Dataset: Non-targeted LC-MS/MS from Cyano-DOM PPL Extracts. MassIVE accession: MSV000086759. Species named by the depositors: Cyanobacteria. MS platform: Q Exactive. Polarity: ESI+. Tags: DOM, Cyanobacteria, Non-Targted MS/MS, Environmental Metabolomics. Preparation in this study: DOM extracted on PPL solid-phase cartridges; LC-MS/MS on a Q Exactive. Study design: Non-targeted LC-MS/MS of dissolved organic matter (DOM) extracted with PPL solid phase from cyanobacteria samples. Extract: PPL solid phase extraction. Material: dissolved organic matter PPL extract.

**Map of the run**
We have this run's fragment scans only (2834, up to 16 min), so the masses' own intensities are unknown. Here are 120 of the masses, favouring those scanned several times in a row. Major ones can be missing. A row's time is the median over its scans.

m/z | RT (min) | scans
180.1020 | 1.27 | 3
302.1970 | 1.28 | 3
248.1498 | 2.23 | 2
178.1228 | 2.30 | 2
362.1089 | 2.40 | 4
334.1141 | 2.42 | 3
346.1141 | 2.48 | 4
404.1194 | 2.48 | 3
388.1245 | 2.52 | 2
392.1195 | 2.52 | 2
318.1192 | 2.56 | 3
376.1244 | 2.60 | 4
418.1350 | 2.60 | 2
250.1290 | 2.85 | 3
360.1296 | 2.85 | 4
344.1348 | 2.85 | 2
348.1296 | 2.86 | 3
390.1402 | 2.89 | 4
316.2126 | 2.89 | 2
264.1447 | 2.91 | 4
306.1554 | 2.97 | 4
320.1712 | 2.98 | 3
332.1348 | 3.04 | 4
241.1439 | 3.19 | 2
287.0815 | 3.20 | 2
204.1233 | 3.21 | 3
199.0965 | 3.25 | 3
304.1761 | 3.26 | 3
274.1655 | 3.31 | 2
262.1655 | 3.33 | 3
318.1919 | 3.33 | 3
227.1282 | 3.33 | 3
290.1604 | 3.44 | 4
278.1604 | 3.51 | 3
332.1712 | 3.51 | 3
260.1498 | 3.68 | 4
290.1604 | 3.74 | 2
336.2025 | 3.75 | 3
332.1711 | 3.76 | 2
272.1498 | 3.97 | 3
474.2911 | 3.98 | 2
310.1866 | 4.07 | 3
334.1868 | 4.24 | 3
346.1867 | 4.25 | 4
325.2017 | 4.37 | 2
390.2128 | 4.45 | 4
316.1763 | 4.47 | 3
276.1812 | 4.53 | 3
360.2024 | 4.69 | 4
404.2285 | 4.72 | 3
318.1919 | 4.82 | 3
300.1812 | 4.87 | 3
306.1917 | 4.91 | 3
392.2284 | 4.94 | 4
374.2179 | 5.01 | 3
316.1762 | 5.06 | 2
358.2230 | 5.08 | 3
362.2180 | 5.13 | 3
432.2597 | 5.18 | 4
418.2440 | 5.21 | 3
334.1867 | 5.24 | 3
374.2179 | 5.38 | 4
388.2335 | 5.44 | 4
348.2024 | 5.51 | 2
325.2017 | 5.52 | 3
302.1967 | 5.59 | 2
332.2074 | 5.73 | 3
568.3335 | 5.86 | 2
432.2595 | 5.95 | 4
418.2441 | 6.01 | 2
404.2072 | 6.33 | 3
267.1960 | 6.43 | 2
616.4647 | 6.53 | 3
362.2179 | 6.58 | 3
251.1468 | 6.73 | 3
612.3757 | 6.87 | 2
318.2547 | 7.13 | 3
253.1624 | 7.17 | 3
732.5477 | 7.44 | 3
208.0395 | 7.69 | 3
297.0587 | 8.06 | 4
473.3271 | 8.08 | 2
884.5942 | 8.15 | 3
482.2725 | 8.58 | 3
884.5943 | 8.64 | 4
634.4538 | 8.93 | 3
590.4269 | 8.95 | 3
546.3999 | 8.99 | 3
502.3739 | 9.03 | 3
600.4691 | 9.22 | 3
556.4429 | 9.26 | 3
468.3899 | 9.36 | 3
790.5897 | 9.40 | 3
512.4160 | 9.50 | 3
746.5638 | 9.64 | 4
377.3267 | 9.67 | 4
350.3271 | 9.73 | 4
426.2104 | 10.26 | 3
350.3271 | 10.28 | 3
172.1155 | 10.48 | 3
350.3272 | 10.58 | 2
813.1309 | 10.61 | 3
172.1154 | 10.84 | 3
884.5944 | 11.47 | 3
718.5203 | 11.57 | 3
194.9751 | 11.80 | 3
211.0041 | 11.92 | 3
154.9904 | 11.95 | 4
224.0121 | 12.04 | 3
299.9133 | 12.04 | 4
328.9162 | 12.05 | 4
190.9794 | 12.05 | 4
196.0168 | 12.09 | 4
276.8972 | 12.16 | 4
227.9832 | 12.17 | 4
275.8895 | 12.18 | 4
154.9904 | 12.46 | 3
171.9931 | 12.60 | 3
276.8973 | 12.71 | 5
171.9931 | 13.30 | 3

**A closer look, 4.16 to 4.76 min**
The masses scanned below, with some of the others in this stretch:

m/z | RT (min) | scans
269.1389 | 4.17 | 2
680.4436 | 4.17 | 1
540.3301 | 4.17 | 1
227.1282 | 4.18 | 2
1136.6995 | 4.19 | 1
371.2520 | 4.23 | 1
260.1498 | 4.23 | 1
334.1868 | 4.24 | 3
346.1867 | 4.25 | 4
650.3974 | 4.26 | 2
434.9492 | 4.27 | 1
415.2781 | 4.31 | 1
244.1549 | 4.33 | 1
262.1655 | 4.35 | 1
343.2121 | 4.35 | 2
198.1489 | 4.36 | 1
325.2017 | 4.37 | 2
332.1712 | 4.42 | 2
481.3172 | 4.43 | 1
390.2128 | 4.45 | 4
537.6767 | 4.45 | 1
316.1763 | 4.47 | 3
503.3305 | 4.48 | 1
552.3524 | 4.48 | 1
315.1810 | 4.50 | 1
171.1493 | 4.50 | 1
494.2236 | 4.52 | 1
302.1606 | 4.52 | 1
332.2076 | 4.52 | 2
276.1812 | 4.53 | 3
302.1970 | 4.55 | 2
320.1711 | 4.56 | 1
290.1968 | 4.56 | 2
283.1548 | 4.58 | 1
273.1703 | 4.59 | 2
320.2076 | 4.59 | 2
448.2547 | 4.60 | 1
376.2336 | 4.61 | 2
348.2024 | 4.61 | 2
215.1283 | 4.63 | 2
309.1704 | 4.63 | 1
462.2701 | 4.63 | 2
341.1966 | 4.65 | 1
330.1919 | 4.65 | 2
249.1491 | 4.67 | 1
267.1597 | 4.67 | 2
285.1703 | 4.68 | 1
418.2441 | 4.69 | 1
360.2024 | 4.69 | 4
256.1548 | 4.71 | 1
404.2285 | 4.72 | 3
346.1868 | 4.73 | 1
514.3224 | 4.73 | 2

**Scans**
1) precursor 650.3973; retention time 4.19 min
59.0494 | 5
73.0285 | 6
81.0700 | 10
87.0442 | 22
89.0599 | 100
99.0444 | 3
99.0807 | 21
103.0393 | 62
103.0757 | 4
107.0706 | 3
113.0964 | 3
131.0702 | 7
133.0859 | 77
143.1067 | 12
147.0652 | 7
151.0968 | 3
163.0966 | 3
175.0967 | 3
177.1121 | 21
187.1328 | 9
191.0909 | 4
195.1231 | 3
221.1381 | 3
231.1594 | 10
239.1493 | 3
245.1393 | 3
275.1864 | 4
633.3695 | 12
Ion C28H60NO15+, likely [M+NH4]+ of C28H56O15; structure open. (p = 0.96).
Peak assignments: 633.3695 = C28H57O15+; 231.1594 = C12H23O4+; 187.1328 = C10H19O3+; 177.1121 = C8H17O4+; 147.0652 = C6H11O4+; 143.1067 = C8H15O2+; 133.0859 = C6H13O3+; 131.0702 = C6H11O3+; 103.0757 = C5H11O2+; 103.0393 = C4H7O3+; 99.0807 = C6H11O+; 89.0599 = C4H9O2+; 87.0442 = C4H7O2+; 81.0700 = C6H9+; 73.0285 = C3H5O2+; 59.0494 = C3H7O+

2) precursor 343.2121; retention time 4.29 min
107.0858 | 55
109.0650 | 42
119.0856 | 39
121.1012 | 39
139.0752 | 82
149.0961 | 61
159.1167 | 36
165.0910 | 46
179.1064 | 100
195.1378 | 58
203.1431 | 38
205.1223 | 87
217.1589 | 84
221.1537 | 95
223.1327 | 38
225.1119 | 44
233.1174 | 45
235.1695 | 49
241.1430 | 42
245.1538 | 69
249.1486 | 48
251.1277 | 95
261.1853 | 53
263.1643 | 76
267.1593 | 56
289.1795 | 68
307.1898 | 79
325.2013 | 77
Ion C18H31O6+, likely [M+H]+ of C18H30O6; structure open. (p = 0.91).
Peak assignments: 325.2013 = C18H29O5+; 307.1898 = C18H27O4+; 289.1795 = C18H25O3+; 267.1593 = C15H23O4+; 263.1643 = C16H23O3+; 261.1853 = C17H25O2+; 249.1486 = C15H21O3+; 245.1538 = C16H21O2+; 241.1430 = C13H21O4+; 235.1695 = C15H23O2+; 225.1119 = C12H17O4+; 223.1327 = C13H19O3+; 221.1537 = C14H21O2+; 217.1589 = C15H21O+; 195.1378 = C12H19O2+; 179.1064 = C11H15O2+; 165.0910 = C10H13O2+; 159.1167 = C12H15+; 149.0961 = C10H13O+; 139.0752 = C8H11O2+; 121.1012 = C9H13+; 119.0856 = C9H11+; 109.0650 = C7H9O+; 107.0858 = C8H11+

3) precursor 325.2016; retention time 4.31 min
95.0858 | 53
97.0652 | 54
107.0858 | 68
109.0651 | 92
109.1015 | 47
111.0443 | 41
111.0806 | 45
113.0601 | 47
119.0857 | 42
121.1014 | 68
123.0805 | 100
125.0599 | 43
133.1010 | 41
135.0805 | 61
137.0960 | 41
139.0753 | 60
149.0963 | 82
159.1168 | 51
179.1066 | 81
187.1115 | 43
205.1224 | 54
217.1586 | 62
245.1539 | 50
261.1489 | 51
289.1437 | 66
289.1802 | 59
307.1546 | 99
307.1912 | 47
Appears at about the same time as scan 2, and the two masses fit one molecule, C18H30O6, as [M+H]+ there and [M+H-H2O]+ here. Going by this scan only: Tentatively Hymeglusin, CC(=CC(=O)O)C=C(C)CC(C)CCCCC1OC(=O)C1CO or a related isomer (C18H28O5, [M+H]+). (p = 0.51).
Structure candidates for C18H28O5 [M+H]+, most likely first: Hymeglusin, CC(=CC(=O)O)C=C(C)CC(C)CCCCC1OC(=O)C1CO, p=0.42; CC(=CC(=O)O)C=C(C)C(C)CCCCCC1OC(=O)C1CO, p=0.04; CC1CCC2C3(C)C(C)COC3OC3OC4(C)CCC1C32OO4, p=0.04; CCC1C(=O)CC(O)C1C=CC(O)CC=CCCCCC(=O)O, p=0.03; not listed, p=0.47
Peak assignments: 307.1912 = C18H27O4+; 289.1802 = C18H25O3+; 261.1489 = C16H21O3+; 245.1539 = C16H21O2+; 217.1586 = C15H21O+; 205.1224 = C13H17O2+; 179.1066 = C11H15O2+; 159.1168 = C12H15+; 149.0963 = C10H13O+; 139.0753 = C8H11O2+; 137.0960 = C9H13O+; 135.0805 = C9H11O+; 133.1010 = C10H13+; 125.0599 = C7H9O2+; 123.0805 = C8H11O+; 121.1014 = C9H13+; 119.0857 = C9H11+; 113.0601 = C6H9O2+; 111.0806 = C7H11O+; 111.0443 = C6H7O2+; 109.1015 = C8H13+; 109.0651 = C7H9O+; 107.0858 = C8H11+; 97.0652 = C6H9O+; 95.0858 = C7H11+

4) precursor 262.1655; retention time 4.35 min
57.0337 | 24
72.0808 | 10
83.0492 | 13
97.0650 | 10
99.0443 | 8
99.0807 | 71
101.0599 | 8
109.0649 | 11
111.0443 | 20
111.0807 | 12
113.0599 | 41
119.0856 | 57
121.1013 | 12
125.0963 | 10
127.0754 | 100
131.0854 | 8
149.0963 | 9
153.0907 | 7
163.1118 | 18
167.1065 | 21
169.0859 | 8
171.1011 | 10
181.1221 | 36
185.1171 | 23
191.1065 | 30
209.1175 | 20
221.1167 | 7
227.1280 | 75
The ion is C12H24NO5+. This scan alone may not settle the call. (p = 0.97).
Peak assignments: 227.1280 = C12H19O4+; 209.1175 = C12H17O3+; 191.1065 = C12H15O2+; 185.1171 = C10H17O3+; 181.1221 = C11H17O2+; 171.1011 = C9H15O3+; 169.0859 = C9H13O3+; 167.1065 = C10H15O2+; 163.1118 = C11H15O+; 153.0907 = C9H13O2+; 149.0963 = C10H13O+; 131.0854 = C10H11+; 127.0754 = C7H11O2+; 125.0963 = C8H13O+; 121.1013 = C9H13+; 119.0856 = C9H11+; 113.0599 = C6H9O2+; 111.0807 = C7H11O+; 111.0443 = C6H7O2+; 109.0649 = C7H9O+; 101.0599 = C5H9O2+; 99.0807 = C6H11O+; 99.0443 = C5H7O2+; 97.0650 = C6H9O+; 83.0492 = C5H7O+; 57.0337 = C3H5O+

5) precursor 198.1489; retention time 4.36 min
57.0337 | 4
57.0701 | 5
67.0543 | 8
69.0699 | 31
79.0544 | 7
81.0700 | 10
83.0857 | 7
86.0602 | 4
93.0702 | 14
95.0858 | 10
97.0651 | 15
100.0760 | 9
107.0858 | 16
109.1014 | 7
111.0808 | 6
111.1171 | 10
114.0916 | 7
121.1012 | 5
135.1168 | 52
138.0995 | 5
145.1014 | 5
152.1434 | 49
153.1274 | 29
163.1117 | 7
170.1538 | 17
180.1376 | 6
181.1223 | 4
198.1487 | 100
The ion is C11H20NO2+. (p = 1.00).
Peak assignments: 198.1487 = precursor; 181.1223 = C11H17O2+; 180.1376 = C11H18NO+; 170.1538 = C10H20NO+; 163.1117 = C11H15O+; 153.1274 = C10H17O+; 152.1434 = C10H18N+; 145.1014 = C11H13+; 135.1168 = C10H15+; 121.1012 = C9H13+; 114.0916 = C6H12NO+; 111.1171 = C8H15+; 111.0808 = C7H11O+; 109.1014 = C8H13+; 107.0858 = C8H11+; 100.0760 = C5H10NO+; 97.0651 = C6H9O+; 95.0858 = C7H11+; 93.0702 = C7H9+; 86.0602 = C4H8NO+; 83.0857 = C6H11+; 81.0700 = C6H9+; 79.0544 = C6H7+; 69.0699 = C5H9+; 67.0543 = C5H7+; 57.0701 = C4H9+; 57.0337 = C3H5O+

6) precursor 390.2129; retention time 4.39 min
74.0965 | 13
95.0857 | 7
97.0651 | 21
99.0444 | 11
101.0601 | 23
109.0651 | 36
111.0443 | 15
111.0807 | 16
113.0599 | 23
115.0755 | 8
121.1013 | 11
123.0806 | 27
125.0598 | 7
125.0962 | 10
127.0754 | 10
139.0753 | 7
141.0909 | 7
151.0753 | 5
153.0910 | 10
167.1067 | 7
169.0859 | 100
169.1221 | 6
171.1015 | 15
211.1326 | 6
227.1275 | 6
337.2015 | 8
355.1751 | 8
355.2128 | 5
Ion C18H32NO8+, likely [M+NH4]+ of C18H28O8; structure open. (p = 0.89).
Peak assignments: 355.1751 = C18H27O7+; 227.1275 = C12H19O4+; 211.1326 = C12H19O3+; 171.1015 = C9H15O3+; 169.1221 = C10H17O2+; 169.0859 = C9H13O3+; 167.1067 = C10H15O2+; 153.0910 = C9H13O2+; 151.0753 = C9H11O2+; 141.0909 = C8H13O2+; 139.0753 = C8H11O2+; 127.0754 = C7H11O2+; 125.0962 = C8H13O+; 125.0598 = C7H9O2+; 123.0806 = C8H11O+; 121.1013 = C9H13+; 115.0755 = C6H11O2+; 113.0599 = C6H9O2+; 111.0807 = C7H11O+; 111.0443 = C6H7O2+; 109.0651 = C7H9O+; 101.0601 = C5H9O2+; 99.0444 = C5H7O2+; 97.0651 = C6H9O+; 95.0857 = C7H11+

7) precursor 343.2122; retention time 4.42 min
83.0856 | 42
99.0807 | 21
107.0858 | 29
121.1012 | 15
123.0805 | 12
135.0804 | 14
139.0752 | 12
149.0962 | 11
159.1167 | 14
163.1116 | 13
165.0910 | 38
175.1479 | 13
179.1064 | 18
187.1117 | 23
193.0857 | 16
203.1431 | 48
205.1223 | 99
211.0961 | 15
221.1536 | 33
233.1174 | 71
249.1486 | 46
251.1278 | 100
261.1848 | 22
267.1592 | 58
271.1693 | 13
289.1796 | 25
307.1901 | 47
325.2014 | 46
Tentative composition C18H31O6+. (p = 0.81).
Peak assignments: 325.2014 = C18H29O5+; 307.1901 = C18H27O4+; 289.1796 = C18H25O3+; 271.1693 = C18H23O2+; 267.1592 = C15H23O4+; 261.1848 = C17H25O2+; 249.1486 = C15H21O3+; 221.1536 = C14H21O2+; 211.0961 = C11H15O4+; 187.1117 = C13H15O+; 179.1064 = C11H15O2+; 175.1479 = C13H19+; 165.0910 = C10H13O2+; 163.1116 = C11H15O+; 159.1167 = C12H15+; 149.0962 = C10H13O+; 139.0752 = C8H11O2+; 135.0804 = C9H11O+; 123.0805 = C8H11O+; 121.1012 = C9H13+; 107.0858 = C8H11+; 99.0807 = C6H11O+; 83.0856 = C6H11+

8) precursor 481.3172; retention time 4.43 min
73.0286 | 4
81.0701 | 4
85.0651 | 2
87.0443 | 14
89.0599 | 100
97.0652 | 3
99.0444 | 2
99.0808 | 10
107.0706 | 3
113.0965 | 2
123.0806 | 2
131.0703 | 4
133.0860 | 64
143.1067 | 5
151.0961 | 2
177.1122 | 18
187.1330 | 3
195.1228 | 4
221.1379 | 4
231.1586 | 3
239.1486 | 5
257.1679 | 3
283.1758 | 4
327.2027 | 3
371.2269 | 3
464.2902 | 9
The ion is best explained as C27H45O7+.
Peak assignments: 283.1758 = C12H27O7+; 239.1486 = C10H23O6+; 195.1228 = C8H19O5+; 143.1067 = C8H15O2+; 99.0808 = C6H11O+; 87.0443 = C4H7O2+

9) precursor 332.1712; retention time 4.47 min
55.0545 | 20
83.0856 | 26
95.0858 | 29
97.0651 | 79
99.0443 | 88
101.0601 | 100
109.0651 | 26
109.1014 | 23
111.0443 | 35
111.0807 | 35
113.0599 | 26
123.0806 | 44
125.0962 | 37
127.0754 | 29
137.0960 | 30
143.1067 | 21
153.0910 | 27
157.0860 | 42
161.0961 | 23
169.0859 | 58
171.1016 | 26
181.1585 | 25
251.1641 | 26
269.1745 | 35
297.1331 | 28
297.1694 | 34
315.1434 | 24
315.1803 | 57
Ion C15H26NO7+, likely [M+NH4]+ of C15H22O7; structure open. (p = 0.88).
Peak assignments: 315.1434 = C15H23O7+; 297.1331 = C15H21O6+; 181.1585 = C12H21O+; 171.1016 = C9H15O3+; 169.0859 = C9H13O3+; 161.0961 = C11H13O+; 157.0860 = C8H13O3+; 153.0910 = C9H13O2+; 143.1067 = C8H15O2+; 137.0960 = C9H13O+; 127.0754 = C7H11O2+; 125.0962 = C8H13O+; 123.0806 = C8H11O+; 113.0599 = C6H9O2+; 111.0807 = C7H11O+; 111.0443 = C6H7O2+; 109.1014 = C8H13+; 109.0651 = C7H9O+; 101.0601 = C5H9O2+; 99.0443 = C5H7O2+; 97.0651 = C6H9O+; 95.0858 = C7H11+; 83.0856 = C6H11+; 55.0545 = C4H7+

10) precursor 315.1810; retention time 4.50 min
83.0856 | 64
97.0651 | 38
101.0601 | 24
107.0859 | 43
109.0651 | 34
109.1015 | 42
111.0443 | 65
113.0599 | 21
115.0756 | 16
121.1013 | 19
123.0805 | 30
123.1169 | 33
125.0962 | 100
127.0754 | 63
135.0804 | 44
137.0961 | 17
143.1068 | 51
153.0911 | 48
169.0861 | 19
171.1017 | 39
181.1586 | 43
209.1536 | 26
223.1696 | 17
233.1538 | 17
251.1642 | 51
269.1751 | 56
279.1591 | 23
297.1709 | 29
The ion is C16H27O6+. (p = 0.97).
Peak assignments: 297.1709 = C16H25O5+; 279.1591 = C16H23O4+; 269.1751 = C15H25O4+; 251.1642 = C15H23O3+; 233.1538 = C15H21O2+; 223.1696 = C14H23O2+; 209.1536 = C13H21O2+; 181.1586 = C12H21O+; 171.1017 = C9H15O3+; 169.0861 = C9H13O3+; 153.0911 = C9H13O2+; 143.1068 = C8H15O2+; 137.0961 = C9H13O+; 135.0804 = C9H11O+; 127.0754 = C7H11O2+; 125.0962 = C8H13O+; 123.1169 = C9H15+; 123.0805 = C8H11O+; 121.1013 = C9H13+; 115.0756 = C6H11O2+; 113.0599 = C6H9O2+; 111.0443 = C6H7O2+; 109.1015 = C8H13+; 109.0651 = C7H9O+; 107.0859 = C8H11+; 101.0601 = C5H9O2+; 97.0651 = C6H9O+; 83.0856 = C6H11+

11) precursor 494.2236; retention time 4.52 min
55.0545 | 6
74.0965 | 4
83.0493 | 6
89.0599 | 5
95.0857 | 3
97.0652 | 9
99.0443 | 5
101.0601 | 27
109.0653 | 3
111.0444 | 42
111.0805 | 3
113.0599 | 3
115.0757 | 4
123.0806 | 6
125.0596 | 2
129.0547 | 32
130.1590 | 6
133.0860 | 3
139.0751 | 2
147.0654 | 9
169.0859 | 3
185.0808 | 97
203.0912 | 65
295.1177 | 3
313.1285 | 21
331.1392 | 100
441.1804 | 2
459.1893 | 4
The ion is C21H36NO12+. (p = 0.99).
Peak assignments: 331.1392 = C15H23O8+; 313.1285 = C15H21O7+; 203.0912 = C9H15O5+; 185.0808 = C9H13O4+; 147.0654 = C6H11O4+; 129.0547 = C6H9O3+; 123.0806 = C8H11O+; 115.0757 = C6H11O2+; 111.0444 = C6H7O2+; 101.0601 = C5H9O2+; 99.0443 = C5H7O2+; 97.0652 = C6H9O+; 89.0599 = C4H9O2+; 83.0493 = C5H7O+; 55.0545 = C4H7+

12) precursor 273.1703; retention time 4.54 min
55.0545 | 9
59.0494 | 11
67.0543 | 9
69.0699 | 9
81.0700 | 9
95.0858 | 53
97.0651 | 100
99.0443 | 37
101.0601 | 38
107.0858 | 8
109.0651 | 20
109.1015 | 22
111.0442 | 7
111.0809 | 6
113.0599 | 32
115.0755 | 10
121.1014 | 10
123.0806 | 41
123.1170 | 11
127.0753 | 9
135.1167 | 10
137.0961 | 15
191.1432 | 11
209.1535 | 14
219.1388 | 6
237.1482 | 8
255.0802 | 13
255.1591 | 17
Ion C14H25O5+, likely [M+H]+ of C14H24O5; structure open. (p = 0.86).
Peak assignments: 255.1591 = C14H23O4+; 237.1482 = C14H21O3+; 219.1388 = C14H19O2+; 209.1535 = C13H21O2+; 191.1432 = C13H19O+; 137.0961 = C9H13O+; 135.1167 = C10H15+; 127.0753 = C7H11O2+; 123.1170 = C9H15+; 123.0806 = C8H11O+; 121.1014 = C9H13+; 115.0755 = C6H11O2+; 113.0599 = C6H9O2+; 111.0809 = C7H11O+; 111.0442 = C6H7O2+; 109.1015 = C8H13+; 109.0651 = C7H9O+; 107.0858 = C8H11+; 101.0601 = C5H9O2+; 99.0443 = C5H7O2+; 97.0651 = C6H9O+; 95.0858 = C7H11+; 81.0700 = C6H9+; 69.0699 = C5H9+; 67.0543 = C5H7+; 59.0494 = C3H7O+; 55.0545 = C4H7+

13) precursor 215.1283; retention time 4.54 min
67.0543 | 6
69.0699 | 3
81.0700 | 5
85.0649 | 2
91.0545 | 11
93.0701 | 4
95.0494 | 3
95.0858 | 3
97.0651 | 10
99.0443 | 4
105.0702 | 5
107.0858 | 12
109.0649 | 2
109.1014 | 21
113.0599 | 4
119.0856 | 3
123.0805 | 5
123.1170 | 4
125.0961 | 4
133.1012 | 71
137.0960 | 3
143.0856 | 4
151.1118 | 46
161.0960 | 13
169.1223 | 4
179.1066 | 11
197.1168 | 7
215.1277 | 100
A weak lead: FA 11:2;O2, C11H18O4, [M+H]+. (p = 0.60).
Peak assignments: 215.1277 = precursor; 197.1168 = C11H17O3+; 179.1066 = C11H15O2+; 169.1223 = C10H17O2+; 161.0960 = C11H13O+; 151.1118 = C10H15O+; 143.0856 = C11H11+; 137.0960 = C9H13O+; 133.1012 = C10H13+; 125.0961 = C8H13O+; 123.1170 = C9H15+; 123.0805 = C8H11O+; 119.0856 = C9H11+; 113.0599 = C6H9O2+; 109.1014 = C8H13+; 107.0858 = C8H11+; 105.0702 = C8H9+; 99.0443 = C5H7O2+; 97.0651 = C6H9O+; 95.0858 = C7H11+; 93.0701 = C7H9+; 91.0545 = C7H7+; 81.0700 = C6H9+; 67.0543 = C5H7+

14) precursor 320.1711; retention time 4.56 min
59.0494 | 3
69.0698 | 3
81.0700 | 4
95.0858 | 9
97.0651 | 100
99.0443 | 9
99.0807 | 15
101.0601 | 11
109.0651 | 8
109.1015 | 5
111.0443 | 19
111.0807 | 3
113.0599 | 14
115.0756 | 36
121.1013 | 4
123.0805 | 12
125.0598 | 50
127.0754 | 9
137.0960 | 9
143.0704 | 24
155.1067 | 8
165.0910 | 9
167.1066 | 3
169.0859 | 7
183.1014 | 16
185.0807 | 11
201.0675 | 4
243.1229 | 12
Ion C14H26NO7+, likely [M+NH4]+ of C14H22O7; structure open. (p = 0.90).
Peak assignments: 243.1229 = C12H19O5+; 185.0807 = C9H13O4+; 183.1014 = C10H15O3+; 169.0859 = C9H13O3+; 165.0910 = C10H13O2+; 155.1067 = C9H15O2+; 143.0704 = C7H11O3+; 137.0960 = C9H13O+; 127.0754 = C7H11O2+; 125.0598 = C7H9O2+; 123.0805 = C8H11O+; 121.1013 = C9H13+; 115.0756 = C6H11O2+; 113.0599 = C6H9O2+; 111.0443 = C6H7O2+; 109.1015 = C8H13+; 109.0651 = C7H9O+; 101.0601 = C5H9O2+; 99.0807 = C6H11O+; 99.0443 = C5H7O2+; 97.0651 = C6H9O+; 95.0858 = C7H11+

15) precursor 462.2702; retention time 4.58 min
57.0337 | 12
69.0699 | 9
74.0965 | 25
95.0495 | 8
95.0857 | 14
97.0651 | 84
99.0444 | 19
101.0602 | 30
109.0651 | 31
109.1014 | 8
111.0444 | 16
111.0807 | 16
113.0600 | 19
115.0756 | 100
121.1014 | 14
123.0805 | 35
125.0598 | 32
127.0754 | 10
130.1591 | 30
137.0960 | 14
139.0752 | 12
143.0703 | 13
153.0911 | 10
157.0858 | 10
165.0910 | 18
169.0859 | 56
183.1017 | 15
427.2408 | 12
Candidate ion formulas, none certain: C22H40NO9+ 0.76. Assuming C22H40NO9+: peaks explained: 183.1017 C10H15O3+, 169.0859 C9H13O3+, 165.0910 C10H13O2+, 157.0858 C8H13O3+, 153.0911 C9H13O2+, 143.0703 C7H11O3+, 139.0752 C8H11O2+, 137.0960 C9H13O+, 127.0754 C7H11O2+, 125.0598 C7H9O2+, 123.0805 C8H11O+, 121.1014 C9H13+, 115.0756 C6H11O2+, 113.0600 C6H9O2+, 111.0807 C7H11O+, 111.0444 C6H7O2+, 109.1014 C8H13+, 109.0651 C7H9O+, 101.0602 C5H9O2+, 99.0444 C5H7O2+, 97.0651 C6H9O+, 95.0857 C7H11+, 95.0495 C6H7O+, 69.0699 C5H9+, 57.0337 C3H5O+.

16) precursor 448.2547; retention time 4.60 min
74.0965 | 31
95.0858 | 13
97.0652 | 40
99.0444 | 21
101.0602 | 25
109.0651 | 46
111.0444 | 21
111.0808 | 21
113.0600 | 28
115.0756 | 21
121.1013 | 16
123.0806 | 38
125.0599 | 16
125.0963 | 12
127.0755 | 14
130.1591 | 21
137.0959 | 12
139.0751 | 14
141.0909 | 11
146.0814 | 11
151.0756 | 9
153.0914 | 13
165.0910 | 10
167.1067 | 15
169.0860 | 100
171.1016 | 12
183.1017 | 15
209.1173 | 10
Tentative composition C19H39NNaO9+. This ion alone may not settle the call. (p = 0.70).
Peak assignments: 209.1173 = C12H17O3+; 183.1017 = C10H15O3+; 171.1016 = C9H15O3+; 169.0860 = C9H13O3+; 167.1067 = C10H15O2+; 165.0910 = C10H13O2+; 153.0914 = C9H13O2+; 151.0756 = C9H11O2+; 146.0814 = C6H12NO3+; 141.0909 = C8H13O2+; 139.0751 = C8H11O2+; 137.0959 = C9H13O+; 130.1591 = C8H20N+; 127.0755 = C7H11O2+; 125.0963 = C8H13O+; 125.0599 = C7H9O2+; 123.0806 = C8H11O+; 121.1013 = C9H13+; 115.0756 = C6H11O2+; 113.0600 = C6H9O2+; 111.0808 = C7H11O+; 111.0444 = C6H7O2+; 109.0651 = C7H9O+; 101.0602 = C5H9O2+; 99.0444 = C5H7O2+; 97.0652 = C6H9O+; 95.0858 = C7H11+; 74.0965 = C4H12N+

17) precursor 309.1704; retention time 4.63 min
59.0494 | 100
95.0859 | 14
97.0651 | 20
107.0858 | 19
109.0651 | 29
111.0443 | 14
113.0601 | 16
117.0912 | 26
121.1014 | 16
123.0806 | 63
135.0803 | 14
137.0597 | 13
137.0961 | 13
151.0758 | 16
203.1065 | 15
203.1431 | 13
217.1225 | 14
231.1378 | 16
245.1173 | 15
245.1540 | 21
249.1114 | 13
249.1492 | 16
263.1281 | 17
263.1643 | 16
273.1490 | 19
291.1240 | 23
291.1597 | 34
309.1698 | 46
The ion is C17H25O5+. (p = 0.95).
Peak assignments: 309.1698 = precursor; 291.1597 = C17H23O4+; 273.1490 = C17H21O3+; 263.1643 = C16H23O3+; 263.1281 = C15H19O4+; 249.1492 = C15H21O3+; 249.1114 = C14H17O4+; 245.1540 = C16H21O2+; 245.1173 = C15H17O3+; 231.1378 = C15H19O2+; 217.1225 = C14H17O2+; 203.1431 = C14H19O+; 203.1065 = C13H15O2+; 151.0758 = C9H11O2+; 137.0961 = C9H13O+; 137.0597 = C8H9O2+; 135.0803 = C9H11O+; 123.0806 = C8H11O+; 121.1014 = C9H13+; 117.0912 = C6H13O2+; 113.0601 = C6H9O2+; 111.0443 = C6H7O2+; 109.0651 = C7H9O+; 107.0858 = C8H11+; 97.0651 = C6H9O+; 95.0859 = C7H11+; 59.0494 = C3H7O+

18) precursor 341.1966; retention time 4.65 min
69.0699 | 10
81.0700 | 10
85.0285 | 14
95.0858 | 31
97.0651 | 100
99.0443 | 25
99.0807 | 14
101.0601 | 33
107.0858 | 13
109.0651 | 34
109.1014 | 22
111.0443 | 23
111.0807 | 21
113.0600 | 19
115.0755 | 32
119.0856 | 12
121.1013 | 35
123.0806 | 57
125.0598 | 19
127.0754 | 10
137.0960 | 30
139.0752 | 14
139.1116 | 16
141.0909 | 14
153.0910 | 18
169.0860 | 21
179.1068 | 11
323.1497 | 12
Tentative composition C18H29O6+. (p = 0.80).
Peak assignments: 179.1068 = C11H15O2+; 169.0860 = C9H13O3+; 153.0910 = C9H13O2+; 141.0909 = C8H13O2+; 139.1116 = C9H15O+; 139.0752 = C8H11O2+; 137.0960 = C9H13O+; 127.0754 = C7H11O2+; 125.0598 = C7H9O2+; 123.0806 = C8H11O+; 121.1013 = C9H13+; 119.0856 = C9H11+; 115.0755 = C6H11O2+; 113.0600 = C6H9O2+; 111.0807 = C7H11O+; 111.0443 = C6H7O2+; 109.1014 = C8H13+; 109.0651 = C7H9O+; 107.0858 = C8H11+; 101.0601 = C5H9O2+; 99.0807 = C6H11O+; 99.0443 = C5H7O2+; 97.0651 = C6H9O+; 95.0858 = C7H11+; 85.0285 = C4H5O2+; 81.0700 = C6H9+; 69.0699 = C5H9+

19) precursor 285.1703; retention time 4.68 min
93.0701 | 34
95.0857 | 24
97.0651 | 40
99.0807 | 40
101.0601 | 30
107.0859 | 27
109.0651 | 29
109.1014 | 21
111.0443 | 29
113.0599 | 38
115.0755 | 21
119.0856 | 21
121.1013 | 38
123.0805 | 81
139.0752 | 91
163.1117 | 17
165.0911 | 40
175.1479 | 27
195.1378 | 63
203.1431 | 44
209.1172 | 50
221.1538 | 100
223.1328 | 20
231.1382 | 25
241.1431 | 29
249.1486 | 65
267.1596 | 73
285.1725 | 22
The ion is C15H25O5+. (p = 0.99).
Peak assignments: 285.1725 = precursor; 267.1596 = C15H23O4+; 249.1486 = C15H21O3+; 241.1431 = C13H21O4+; 231.1382 = C15H19O2+; 223.1328 = C13H19O3+; 221.1538 = C14H21O2+; 209.1172 = C12H17O3+; 203.1431 = C14H19O+; 195.1378 = C12H19O2+; 175.1479 = C13H19+; 165.0911 = C10H13O2+; 163.1117 = C11H15O+; 139.0752 = C8H11O2+; 123.0805 = C8H11O+; 121.1013 = C9H13+; 119.0856 = C9H11+; 115.0755 = C6H11O2+; 113.0599 = C6H9O2+; 111.0443 = C6H7O2+; 109.1014 = C8H13+; 109.0651 = C7H9O+; 107.0859 = C8H11+; 101.0601 = C5H9O2+; 99.0807 = C6H11O+; 97.0651 = C6H9O+; 95.0857 = C7H11+; 93.0701 = C7H9+

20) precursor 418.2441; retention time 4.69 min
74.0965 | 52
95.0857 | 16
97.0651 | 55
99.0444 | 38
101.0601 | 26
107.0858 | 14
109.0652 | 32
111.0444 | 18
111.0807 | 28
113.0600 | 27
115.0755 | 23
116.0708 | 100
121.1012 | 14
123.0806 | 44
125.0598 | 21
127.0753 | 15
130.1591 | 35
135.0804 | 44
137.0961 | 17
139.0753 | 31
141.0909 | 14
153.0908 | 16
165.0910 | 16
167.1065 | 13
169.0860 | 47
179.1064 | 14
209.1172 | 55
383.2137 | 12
Tentative composition C20H36NO8+. (p = 0.79).
Peak assignments: 209.1172 = C12H17O3+; 179.1064 = C11H15O2+; 169.0860 = C9H13O3+; 167.1065 = C10H15O2+; 165.0910 = C10H13O2+; 153.0908 = C9H13O2+; 141.0909 = C8H13O2+; 139.0753 = C8H11O2+; 137.0961 = C9H13O+; 135.0804 = C9H11O+; 130.1591 = C8H20N+; 127.0753 = C7H11O2+; 125.0598 = C7H9O2+; 123.0806 = C8H11O+; 121.1012 = C9H13+; 116.0708 = C5H10NO2+; 115.0755 = C6H11O2+; 113.0600 = C6H9O2+; 111.0807 = C7H11O+; 111.0444 = C6H7O2+; 109.0652 = C7H9O+; 107.0858 = C8H11+; 101.0601 = C5H9O2+; 99.0444 = C5H7O2+; 97.0651 = C6H9O+; 95.0857 = C7H11+; 74.0965 = C4H12N+

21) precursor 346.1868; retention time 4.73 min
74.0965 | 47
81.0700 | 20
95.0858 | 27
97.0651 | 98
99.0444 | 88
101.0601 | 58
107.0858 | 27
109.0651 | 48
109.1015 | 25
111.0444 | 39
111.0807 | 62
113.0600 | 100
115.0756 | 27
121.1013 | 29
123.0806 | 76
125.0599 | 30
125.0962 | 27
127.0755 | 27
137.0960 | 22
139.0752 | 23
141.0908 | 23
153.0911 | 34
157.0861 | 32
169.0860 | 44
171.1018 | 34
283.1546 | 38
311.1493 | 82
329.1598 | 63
The ion is C16H28NO7+. This scan alone may not settle the call. (p = 0.96).
Peak assignments: 329.1598 = C16H25O7+; 311.1493 = C16H23O6+; 283.1546 = C15H23O5+; 171.1018 = C9H15O3+; 169.0860 = C9H13O3+; 157.0861 = C8H13O3+; 153.0911 = C9H13O2+; 141.0908 = C8H13O2+; 139.0752 = C8H11O2+; 137.0960 = C9H13O+; 127.0755 = C7H11O2+; 125.0962 = C8H13O+; 125.0599 = C7H9O2+; 123.0806 = C8H11O+; 121.1013 = C9H13+; 115.0756 = C6H11O2+; 113.0600 = C6H9O2+; 111.0807 = C7H11O+; 111.0444 = C6H7O2+; 109.1015 = C8H13+; 109.0651 = C7H9O+; 107.0858 = C8H11+; 101.0601 = C5H9O2+; 99.0444 = C5H7O2+; 97.0651 = C6H9O+; 95.0858 = C7H11+; 81.0700 = C6H9+

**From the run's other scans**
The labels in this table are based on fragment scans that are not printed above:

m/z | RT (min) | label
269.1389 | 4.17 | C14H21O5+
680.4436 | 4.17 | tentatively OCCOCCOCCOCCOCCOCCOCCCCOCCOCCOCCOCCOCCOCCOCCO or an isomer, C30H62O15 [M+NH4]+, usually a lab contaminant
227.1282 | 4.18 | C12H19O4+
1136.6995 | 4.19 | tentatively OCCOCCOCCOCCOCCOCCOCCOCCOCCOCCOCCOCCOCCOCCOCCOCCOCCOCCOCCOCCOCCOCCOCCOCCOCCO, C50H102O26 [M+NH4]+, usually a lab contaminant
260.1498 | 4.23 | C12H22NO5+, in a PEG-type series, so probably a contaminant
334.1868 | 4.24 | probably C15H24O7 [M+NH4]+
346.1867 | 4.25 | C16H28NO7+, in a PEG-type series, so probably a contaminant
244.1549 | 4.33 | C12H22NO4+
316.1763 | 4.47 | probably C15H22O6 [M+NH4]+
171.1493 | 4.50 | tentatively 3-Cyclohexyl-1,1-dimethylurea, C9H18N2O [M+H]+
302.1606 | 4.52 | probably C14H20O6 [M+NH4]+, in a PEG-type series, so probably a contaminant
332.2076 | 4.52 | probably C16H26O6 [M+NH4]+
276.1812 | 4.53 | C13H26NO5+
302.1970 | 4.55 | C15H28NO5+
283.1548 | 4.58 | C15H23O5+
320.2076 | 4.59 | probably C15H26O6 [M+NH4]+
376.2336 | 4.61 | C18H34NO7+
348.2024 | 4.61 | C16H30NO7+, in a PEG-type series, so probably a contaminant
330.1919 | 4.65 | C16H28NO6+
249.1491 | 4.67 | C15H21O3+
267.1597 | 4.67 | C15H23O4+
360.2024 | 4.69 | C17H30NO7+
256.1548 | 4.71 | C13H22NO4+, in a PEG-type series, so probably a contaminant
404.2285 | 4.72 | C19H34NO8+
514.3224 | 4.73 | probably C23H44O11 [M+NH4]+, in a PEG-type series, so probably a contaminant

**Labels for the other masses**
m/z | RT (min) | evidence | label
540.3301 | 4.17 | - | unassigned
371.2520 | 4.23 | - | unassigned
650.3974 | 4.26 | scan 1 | probably C28H56O15 [M+NH4]+
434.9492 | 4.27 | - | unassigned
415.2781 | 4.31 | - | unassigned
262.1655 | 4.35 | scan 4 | probably C12H24NO5+
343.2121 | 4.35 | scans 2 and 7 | probably C18H30O6 [M+H]+
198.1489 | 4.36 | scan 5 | C11H20NO2+
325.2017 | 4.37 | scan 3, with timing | tentatively Hymeglusin or an isomer, C18H28O5 [M+H]+, though it may just be [M+H-H2O]+ of the molecule that gives 343.2121 (C18H30O6)
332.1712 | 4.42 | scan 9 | probably C15H22O7 [M+NH4]+
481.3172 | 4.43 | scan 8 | C27H45O7+
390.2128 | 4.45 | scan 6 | probably C18H28O8 [M+NH4]+, in a PEG-type series, so probably a contaminant
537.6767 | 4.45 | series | probably an ethoxylated polymer, one of a series 44.026 Da apart in neutral mass
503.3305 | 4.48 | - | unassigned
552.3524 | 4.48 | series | probably an ethoxylated polymer, one of a series 44.026 Da apart in neutral mass
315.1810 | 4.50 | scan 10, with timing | probably [M+H]+ of the molecule that gives 332.2076 (C16H26O6)
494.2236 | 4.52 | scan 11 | C21H36NO12+
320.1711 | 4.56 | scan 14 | probably C14H22O7 [M+NH4]+
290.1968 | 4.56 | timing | probably [M+NH4]+ of the molecule that gives 273.1703 (C14H24O5)
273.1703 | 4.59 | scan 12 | probably C14H24O5 [M+H]+
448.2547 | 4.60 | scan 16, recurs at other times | tentatively C19H39NNaO9+ (perhaps background, or a peak's tail)
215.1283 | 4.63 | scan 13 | tentatively FA 11:2;O2, C11H18O4 [M+H]+
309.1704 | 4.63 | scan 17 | C17H25O5+
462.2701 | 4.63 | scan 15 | unassigned
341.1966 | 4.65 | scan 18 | tentatively C18H29O6+
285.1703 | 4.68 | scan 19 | C15H25O5+
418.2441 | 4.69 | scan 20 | tentatively C20H36NO8+
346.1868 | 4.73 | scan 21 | probably C16H28NO7+, in a PEG-type series, so probably a contaminant

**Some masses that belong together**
- At 4.52 min, 2 masses probably come from one molecule, C16H26O6: 332.2076 [M+NH4]+ and 315.1810 [M+H]+.
- At 4.59 min, 2 masses probably come from one molecule, C14H24O5: 273.1703 [M+H]+ and 290.1968 [M+NH4]+.